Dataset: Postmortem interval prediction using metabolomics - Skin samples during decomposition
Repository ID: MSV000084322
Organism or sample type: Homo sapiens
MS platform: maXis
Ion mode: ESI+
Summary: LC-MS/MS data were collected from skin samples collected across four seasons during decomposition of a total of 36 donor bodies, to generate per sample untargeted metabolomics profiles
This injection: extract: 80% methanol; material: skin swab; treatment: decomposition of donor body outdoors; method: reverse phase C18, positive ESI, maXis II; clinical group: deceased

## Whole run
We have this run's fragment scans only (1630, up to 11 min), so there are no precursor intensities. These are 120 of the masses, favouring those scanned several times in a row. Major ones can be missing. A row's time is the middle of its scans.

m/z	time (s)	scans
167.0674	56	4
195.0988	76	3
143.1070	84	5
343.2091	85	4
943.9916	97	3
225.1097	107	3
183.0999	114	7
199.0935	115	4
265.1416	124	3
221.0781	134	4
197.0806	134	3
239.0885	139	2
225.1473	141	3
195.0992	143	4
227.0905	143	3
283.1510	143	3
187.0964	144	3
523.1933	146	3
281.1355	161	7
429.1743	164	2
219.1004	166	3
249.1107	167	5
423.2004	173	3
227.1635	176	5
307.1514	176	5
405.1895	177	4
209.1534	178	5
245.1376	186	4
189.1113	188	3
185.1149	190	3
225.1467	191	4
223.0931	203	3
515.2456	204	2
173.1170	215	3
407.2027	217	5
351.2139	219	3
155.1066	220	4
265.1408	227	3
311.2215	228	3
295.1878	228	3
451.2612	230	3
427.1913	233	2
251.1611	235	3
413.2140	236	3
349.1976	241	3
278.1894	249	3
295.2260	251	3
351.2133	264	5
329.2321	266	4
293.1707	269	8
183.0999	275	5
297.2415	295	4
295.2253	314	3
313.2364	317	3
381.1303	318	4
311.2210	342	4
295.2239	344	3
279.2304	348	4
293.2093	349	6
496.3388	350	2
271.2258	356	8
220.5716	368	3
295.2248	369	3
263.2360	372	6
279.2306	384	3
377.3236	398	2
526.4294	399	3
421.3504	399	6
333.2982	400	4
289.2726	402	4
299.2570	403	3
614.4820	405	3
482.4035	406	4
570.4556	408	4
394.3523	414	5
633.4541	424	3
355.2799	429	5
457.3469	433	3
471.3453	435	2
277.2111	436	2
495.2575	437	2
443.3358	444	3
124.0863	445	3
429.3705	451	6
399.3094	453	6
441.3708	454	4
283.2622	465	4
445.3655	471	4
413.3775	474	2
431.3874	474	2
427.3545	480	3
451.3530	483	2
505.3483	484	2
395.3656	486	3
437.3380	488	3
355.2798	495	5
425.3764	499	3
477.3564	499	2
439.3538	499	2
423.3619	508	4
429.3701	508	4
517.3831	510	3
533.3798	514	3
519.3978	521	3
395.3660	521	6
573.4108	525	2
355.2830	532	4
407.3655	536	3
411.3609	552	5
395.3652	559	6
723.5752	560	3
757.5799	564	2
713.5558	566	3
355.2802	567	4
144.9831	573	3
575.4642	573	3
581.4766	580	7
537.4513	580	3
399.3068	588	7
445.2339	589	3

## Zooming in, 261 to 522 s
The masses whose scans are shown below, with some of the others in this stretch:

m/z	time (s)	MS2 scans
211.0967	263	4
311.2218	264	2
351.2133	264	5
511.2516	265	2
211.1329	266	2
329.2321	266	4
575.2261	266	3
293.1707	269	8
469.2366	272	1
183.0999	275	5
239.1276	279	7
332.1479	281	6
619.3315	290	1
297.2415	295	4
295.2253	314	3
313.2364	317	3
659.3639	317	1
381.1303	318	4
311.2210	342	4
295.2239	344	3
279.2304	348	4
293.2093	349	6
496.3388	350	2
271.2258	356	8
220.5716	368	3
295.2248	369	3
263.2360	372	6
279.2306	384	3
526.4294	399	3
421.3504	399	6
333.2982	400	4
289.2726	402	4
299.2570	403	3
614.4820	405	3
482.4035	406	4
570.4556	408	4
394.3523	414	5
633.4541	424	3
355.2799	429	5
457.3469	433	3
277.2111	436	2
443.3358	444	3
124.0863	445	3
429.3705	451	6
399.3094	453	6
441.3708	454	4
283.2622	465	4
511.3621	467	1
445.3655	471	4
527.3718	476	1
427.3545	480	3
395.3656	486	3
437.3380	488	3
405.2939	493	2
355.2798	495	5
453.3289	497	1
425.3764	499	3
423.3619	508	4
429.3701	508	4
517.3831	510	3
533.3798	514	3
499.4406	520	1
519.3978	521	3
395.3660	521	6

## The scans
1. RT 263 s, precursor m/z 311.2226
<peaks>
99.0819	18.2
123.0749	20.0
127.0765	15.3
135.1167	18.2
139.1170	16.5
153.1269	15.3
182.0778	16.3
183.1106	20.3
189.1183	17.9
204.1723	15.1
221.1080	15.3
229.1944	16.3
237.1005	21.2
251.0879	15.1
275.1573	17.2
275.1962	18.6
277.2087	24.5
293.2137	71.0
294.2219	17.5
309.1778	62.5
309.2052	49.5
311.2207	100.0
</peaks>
Composition C18H31O4+; not identified further. A better scan would help confirm this. Some main peaks are unassigned, so the spectrum may be mixed.

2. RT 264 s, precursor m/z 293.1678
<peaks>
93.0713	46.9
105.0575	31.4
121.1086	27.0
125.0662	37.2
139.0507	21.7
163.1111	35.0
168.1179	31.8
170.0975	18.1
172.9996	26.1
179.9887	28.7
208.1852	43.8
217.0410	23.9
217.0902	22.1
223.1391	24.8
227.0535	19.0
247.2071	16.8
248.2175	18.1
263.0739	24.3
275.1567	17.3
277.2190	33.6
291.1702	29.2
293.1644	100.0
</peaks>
Neutral losses: H2O to 275.1567. Small ions: 93.0713 C7H9+. Formula: undetermined. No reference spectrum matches.

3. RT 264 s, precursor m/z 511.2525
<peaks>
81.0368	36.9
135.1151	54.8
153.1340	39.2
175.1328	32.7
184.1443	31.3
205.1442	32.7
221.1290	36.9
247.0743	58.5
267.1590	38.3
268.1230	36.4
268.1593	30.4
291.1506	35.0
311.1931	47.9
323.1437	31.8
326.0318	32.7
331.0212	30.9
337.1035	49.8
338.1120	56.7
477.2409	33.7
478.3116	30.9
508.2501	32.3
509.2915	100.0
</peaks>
Best ion formula, uncertain: C22H35N6O8+. The call may need more than this one scan. Estimated probability 0.55.
Chance of each structure for C22H34N6O8 [M+H]+:
  CC(NC(=O)C1CCCN1C(=O)CNC(=O)C1CC(O)CN1C(=O)C1CCCN1C(=O)CN)C(=O)O (32%)
  none of these (68%)
Peak formulas, by exact mass:
  175.1328 = C9H19O3+
  184.1443 = C9H18N3O+
  221.1290 = C12H17N2O2+
  268.1230 = C7H18N5O6+
  268.1593 = C8H22N5O5+
  291.1506 = C19H19N2O+
  311.1931 = C11H27N4O6+
  338.1120 = C13H16N5O6+

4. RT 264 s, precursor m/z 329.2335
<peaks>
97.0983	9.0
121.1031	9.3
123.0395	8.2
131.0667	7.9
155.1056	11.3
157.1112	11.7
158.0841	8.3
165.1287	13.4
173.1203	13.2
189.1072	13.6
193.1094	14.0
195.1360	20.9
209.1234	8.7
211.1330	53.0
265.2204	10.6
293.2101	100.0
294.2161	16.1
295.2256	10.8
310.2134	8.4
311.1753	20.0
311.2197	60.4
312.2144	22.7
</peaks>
Best ion formula, uncertain: C18H33O5+. A better scan would help confirm this. Estimated probability 0.79.
Peak formulas, by exact mass:
  155.1056 = C9H15O2+
  165.1287 = C11H17O+
  195.1360 = C12H19O2+
  211.1330 = C12H19O3+
  293.2101 = C18H29O3+ loss of 2 H2O
  311.2197 = C18H31O4+ loss of H2O

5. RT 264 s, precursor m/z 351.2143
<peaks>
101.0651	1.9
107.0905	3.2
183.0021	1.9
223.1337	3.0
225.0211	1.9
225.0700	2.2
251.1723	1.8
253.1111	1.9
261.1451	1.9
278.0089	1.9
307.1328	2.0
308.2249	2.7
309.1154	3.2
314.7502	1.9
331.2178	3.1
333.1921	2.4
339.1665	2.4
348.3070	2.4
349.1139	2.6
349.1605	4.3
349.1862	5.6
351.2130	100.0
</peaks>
Best ion formula, uncertain: C20H31O5+. A better scan would help confirm this.

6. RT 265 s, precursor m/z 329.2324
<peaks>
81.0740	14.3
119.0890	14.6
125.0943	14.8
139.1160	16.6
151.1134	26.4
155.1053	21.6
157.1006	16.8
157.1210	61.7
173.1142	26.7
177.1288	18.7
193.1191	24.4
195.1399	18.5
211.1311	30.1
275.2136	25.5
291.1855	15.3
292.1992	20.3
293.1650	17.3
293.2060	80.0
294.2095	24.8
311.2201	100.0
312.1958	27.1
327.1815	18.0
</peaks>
Best ion formula, uncertain: C18H33O5+. Some main peaks are unassigned, so the spectrum may be mixed.

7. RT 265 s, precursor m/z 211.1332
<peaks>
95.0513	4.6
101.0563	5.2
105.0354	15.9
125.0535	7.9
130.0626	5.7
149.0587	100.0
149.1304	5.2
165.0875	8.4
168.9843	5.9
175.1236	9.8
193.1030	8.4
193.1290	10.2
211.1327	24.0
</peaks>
Composition C12H19O3+; not identified further. A better scan would help confirm this. Estimated probability 0.92.
Peak formulas, by exact mass:
  149.0587 = C9H9O2+
  211.1327 = C12H19O3+ precursor

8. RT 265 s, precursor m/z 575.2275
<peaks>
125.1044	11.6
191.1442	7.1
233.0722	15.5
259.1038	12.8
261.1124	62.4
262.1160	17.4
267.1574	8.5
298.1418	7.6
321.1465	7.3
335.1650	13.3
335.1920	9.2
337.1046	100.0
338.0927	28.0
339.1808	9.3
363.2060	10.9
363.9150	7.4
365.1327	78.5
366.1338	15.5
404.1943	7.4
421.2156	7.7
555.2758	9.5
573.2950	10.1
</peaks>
Best ion formula, uncertain: C31H36NaO9+. A better scan would help confirm this. Estimated probability 0.67.
Peak formulas, by exact mass:
  191.1442 = C13H19O+
  259.1038 = C8H19O9+
  365.1327 = C20H22NaO5+

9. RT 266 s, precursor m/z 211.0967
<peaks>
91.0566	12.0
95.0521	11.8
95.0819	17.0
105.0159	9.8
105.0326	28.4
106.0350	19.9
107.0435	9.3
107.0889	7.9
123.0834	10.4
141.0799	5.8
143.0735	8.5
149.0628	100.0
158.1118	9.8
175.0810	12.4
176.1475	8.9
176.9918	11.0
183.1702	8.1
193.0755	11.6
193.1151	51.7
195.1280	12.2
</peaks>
Composition C11H15O4+; not identified further. A better scan would help confirm this.

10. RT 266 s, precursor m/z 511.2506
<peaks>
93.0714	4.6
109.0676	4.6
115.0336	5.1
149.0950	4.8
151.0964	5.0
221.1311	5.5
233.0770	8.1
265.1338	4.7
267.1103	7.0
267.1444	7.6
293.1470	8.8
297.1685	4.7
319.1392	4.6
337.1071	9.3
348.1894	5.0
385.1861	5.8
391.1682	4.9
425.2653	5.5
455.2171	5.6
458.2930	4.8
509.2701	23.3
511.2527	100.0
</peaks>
Small ions: 93.0714 C7H9+. Formula: undetermined. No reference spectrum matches.

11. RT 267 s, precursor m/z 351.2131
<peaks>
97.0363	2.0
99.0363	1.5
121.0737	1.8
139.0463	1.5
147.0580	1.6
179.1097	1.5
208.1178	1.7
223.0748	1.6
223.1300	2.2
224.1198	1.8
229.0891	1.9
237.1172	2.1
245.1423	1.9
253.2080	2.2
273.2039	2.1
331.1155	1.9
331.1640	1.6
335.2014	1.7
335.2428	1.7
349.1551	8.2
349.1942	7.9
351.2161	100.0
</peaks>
Best ion formula, uncertain: C20H31O5+. A better scan would help confirm this.

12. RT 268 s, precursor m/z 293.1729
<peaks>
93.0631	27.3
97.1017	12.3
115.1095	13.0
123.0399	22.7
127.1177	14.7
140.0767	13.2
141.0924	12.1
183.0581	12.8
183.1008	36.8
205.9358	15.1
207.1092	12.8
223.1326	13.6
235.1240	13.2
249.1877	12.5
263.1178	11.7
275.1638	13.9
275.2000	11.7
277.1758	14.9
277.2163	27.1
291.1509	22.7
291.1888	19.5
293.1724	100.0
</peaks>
Best ion formula, uncertain: C17H25O4+. A better scan would help confirm this. Some main peaks are unassigned, so the spectrum may be mixed.

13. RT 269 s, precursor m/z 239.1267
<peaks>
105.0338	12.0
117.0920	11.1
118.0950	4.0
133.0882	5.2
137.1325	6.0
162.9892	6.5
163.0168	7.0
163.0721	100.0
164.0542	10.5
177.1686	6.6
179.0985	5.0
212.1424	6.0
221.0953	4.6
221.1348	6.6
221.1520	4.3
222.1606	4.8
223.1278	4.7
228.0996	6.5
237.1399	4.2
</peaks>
Composition C13H19O4+; not identified further. A better scan would help confirm this. Some main peaks are unassigned, so the spectrum may be mixed.

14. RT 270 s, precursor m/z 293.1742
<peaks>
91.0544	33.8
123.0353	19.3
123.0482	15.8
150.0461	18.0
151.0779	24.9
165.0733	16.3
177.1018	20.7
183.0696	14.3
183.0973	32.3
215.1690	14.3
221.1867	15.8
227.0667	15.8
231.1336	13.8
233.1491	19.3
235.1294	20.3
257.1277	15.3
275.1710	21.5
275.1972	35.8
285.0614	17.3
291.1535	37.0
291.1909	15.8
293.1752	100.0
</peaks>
Best ion formula, uncertain: C17H25O4+. A better scan would help confirm this. Some main peaks are unassigned, so the spectrum may be mixed.

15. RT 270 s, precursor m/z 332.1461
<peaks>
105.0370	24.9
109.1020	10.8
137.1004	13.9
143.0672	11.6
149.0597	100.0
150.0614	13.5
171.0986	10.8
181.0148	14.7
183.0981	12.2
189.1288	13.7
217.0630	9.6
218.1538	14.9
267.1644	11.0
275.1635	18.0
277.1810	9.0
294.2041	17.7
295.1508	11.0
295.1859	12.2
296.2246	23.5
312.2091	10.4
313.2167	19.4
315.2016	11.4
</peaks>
Best ion formula, uncertain: C18H22NO5+. A better scan would help confirm this.

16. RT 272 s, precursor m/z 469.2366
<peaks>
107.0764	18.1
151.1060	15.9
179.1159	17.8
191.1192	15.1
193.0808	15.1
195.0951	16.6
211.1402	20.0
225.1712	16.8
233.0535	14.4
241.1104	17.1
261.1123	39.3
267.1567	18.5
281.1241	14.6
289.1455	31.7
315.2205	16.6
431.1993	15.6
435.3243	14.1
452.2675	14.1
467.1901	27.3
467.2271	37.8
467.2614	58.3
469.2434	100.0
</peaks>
Best ion formula, uncertain: C22H38NaO9+. Another ion of the same compound would help confirm this. Some main peaks are unassigned, so the spectrum may be mixed.

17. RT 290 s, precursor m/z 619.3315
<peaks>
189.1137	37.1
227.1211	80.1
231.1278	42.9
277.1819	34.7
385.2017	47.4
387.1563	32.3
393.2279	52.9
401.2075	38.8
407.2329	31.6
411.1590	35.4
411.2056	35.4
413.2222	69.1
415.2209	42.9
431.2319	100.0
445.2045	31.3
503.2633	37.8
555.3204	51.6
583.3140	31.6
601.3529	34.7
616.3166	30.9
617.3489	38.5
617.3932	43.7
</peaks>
Neutral losses: 2 H2O to 583.3140, CH2O2 + H2O to 555.3204. Formula: undetermined. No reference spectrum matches.

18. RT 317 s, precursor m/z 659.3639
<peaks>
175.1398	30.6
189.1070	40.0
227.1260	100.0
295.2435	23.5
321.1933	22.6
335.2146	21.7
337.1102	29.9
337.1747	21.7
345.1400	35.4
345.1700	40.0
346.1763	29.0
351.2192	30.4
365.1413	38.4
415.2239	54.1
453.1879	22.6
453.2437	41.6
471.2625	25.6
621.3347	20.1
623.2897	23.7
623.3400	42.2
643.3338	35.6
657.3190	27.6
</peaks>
Neutral losses: 2 H2O to 623.3400. Formula: undetermined. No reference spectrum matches.

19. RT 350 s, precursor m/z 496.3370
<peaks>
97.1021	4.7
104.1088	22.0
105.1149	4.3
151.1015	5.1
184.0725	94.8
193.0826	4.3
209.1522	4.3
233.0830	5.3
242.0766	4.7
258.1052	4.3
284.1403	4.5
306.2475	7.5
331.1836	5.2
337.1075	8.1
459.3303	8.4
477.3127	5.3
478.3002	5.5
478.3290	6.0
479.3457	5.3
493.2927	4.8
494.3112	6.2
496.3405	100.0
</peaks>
Composition C24H51NO7P+; not identified further. Estimated probability 0.98.
Peak formulas, by exact mass:
  97.1021 = C7H13+
  104.1088 = C5H14NO+
  184.0725 = C5H15NO4P+
  209.1522 = C13H21O2+
  242.0766 = C7H17NO6P+
  478.3290 = C24H49NO6P+ loss of H2O
  496.3405 = C24H51NO7P+ precursor

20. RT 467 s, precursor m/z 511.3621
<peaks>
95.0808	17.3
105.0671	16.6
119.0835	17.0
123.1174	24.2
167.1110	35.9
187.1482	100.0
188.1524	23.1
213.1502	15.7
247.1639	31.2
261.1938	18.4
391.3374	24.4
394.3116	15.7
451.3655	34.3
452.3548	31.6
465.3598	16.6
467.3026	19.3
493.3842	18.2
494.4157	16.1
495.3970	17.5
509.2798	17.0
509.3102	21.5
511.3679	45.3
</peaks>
Neutral losses: CH2O2 to 465.3598. Small ions: 123.1174 C9H15+. Formula: undetermined. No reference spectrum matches.

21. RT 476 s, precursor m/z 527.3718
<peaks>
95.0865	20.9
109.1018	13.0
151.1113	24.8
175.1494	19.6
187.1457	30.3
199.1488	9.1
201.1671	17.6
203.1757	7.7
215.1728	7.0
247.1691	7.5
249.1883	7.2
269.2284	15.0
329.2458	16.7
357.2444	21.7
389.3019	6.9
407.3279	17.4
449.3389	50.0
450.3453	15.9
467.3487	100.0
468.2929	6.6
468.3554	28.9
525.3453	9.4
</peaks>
Composition C33H51O5+; not identified further. Estimated probability 0.99.
Chance of each structure for C33H50O5 [M+H]+:
  COC(=O)C12CCC3(C)C(=CCC4C5(C)CCC(=O)C(C)(C)C5CCC43C)C1CC(C)(C)C(OC(C)=O)C2 (6%)
  COC(=O)C12CCC(C)=C(C=CC34OC3(C)CCC3C(C)(C)C(OC(C)=O)CCC34C)C1CC(C)(C)CC2 (5%)
  none of these (89%)
Peak formulas, by exact mass:
  95.0865 = C7H11+
  109.1018 = C8H13+
  151.1113 = C10H15O+
  175.1494 = C13H19+
  199.1488 = C15H19+
  247.1691 = C16H23O2+
  269.2284 = C20H29+
  329.2458 = C22H33O2+
  357.2444 = C23H33O3+
  389.3019 = C25H41O3+
  407.3279 = C29H43O+
  449.3389 = C31H45O2+ loss of C2H6O3
  467.3487 = C31H47O3+ loss of C2H4O2

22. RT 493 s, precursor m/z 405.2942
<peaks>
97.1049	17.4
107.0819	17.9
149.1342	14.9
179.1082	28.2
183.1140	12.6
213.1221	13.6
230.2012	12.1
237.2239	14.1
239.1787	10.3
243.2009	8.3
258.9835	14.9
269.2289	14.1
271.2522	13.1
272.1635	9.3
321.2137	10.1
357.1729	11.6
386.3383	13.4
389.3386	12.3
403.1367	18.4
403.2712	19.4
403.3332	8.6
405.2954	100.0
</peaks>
Small ions: 149.1342 C11H17+. Formula: undetermined. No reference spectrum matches.

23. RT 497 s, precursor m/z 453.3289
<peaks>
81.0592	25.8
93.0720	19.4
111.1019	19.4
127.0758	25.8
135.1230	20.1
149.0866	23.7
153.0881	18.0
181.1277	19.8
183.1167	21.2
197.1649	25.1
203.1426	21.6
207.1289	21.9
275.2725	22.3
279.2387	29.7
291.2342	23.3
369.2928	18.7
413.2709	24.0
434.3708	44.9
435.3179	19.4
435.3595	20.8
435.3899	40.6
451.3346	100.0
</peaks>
Neutral losses: H2O to 435.3179. Formula: undetermined. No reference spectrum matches.

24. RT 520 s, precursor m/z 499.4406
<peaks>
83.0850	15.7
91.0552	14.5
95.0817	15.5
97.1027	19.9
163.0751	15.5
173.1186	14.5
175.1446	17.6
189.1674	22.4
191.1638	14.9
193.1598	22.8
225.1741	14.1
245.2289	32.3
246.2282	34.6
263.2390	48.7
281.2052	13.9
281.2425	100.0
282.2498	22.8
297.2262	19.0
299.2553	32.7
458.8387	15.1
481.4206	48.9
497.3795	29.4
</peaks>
Small ions: 97.1027 C7H13+, 83.0850 C6H11+. Formula: undetermined. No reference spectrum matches.

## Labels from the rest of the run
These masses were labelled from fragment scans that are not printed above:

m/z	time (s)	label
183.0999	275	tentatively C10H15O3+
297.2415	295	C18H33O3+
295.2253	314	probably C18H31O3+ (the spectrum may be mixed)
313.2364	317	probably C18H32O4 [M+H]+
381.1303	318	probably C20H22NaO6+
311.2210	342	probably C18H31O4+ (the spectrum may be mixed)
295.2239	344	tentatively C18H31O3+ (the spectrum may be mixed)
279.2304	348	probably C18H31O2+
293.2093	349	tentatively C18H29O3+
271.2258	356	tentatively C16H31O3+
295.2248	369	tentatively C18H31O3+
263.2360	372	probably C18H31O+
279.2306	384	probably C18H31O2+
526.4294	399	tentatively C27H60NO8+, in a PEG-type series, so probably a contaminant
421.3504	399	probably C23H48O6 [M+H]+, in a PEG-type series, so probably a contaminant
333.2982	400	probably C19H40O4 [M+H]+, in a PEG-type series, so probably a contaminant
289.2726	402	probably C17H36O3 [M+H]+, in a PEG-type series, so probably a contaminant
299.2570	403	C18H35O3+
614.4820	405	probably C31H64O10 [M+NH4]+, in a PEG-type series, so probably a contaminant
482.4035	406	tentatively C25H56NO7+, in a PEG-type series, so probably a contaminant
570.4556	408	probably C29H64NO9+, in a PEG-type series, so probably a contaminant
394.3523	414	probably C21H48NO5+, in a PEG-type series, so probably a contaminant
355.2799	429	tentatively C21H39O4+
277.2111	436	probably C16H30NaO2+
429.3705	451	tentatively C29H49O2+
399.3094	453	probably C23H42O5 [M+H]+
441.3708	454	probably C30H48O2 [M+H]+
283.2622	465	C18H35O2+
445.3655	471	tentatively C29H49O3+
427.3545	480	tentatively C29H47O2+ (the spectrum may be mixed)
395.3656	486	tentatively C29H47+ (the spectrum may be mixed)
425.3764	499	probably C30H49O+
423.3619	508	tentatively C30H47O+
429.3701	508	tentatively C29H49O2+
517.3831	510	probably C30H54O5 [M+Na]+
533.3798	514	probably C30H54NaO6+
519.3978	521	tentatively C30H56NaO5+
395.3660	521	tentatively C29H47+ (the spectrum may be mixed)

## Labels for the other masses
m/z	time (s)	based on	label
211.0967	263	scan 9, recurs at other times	probably C11H15O4+ (perhaps background, or a peak's tail)
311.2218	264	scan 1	probably C18H31O4+ (the spectrum may be mixed)
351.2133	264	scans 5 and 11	tentatively C20H31O5+
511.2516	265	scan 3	tentatively C22H35N6O8+
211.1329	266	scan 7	probably C12H19O3+
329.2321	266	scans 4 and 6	tentatively C18H33O5+
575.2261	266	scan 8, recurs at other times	tentatively C31H36NaO9+ (perhaps background, or a peak's tail)
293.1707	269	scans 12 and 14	tentatively C17H25O4+ (the spectrum may be mixed)
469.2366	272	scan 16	tentatively C22H38NaO9+ (the spectrum may be mixed)
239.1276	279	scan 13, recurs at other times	probably C13H19O4+ (the spectrum may be mixed) (perhaps background, or a peak's tail)
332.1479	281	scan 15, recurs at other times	tentatively C18H22NO5+ (perhaps background, or a peak's tail)
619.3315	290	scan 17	unknown
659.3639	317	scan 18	unknown
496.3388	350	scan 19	C24H51NO7P+
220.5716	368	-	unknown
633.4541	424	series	probably a PEG-type polymer or detergent, in a series with steps of C2H4O
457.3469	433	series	probably a PEG-type polymer or detergent, in a series with steps of C2H4O
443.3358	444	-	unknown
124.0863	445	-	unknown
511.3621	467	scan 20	unknown
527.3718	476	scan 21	C33H51O5+
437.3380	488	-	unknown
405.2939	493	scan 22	unknown
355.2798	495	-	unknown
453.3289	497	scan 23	unknown
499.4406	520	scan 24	unknown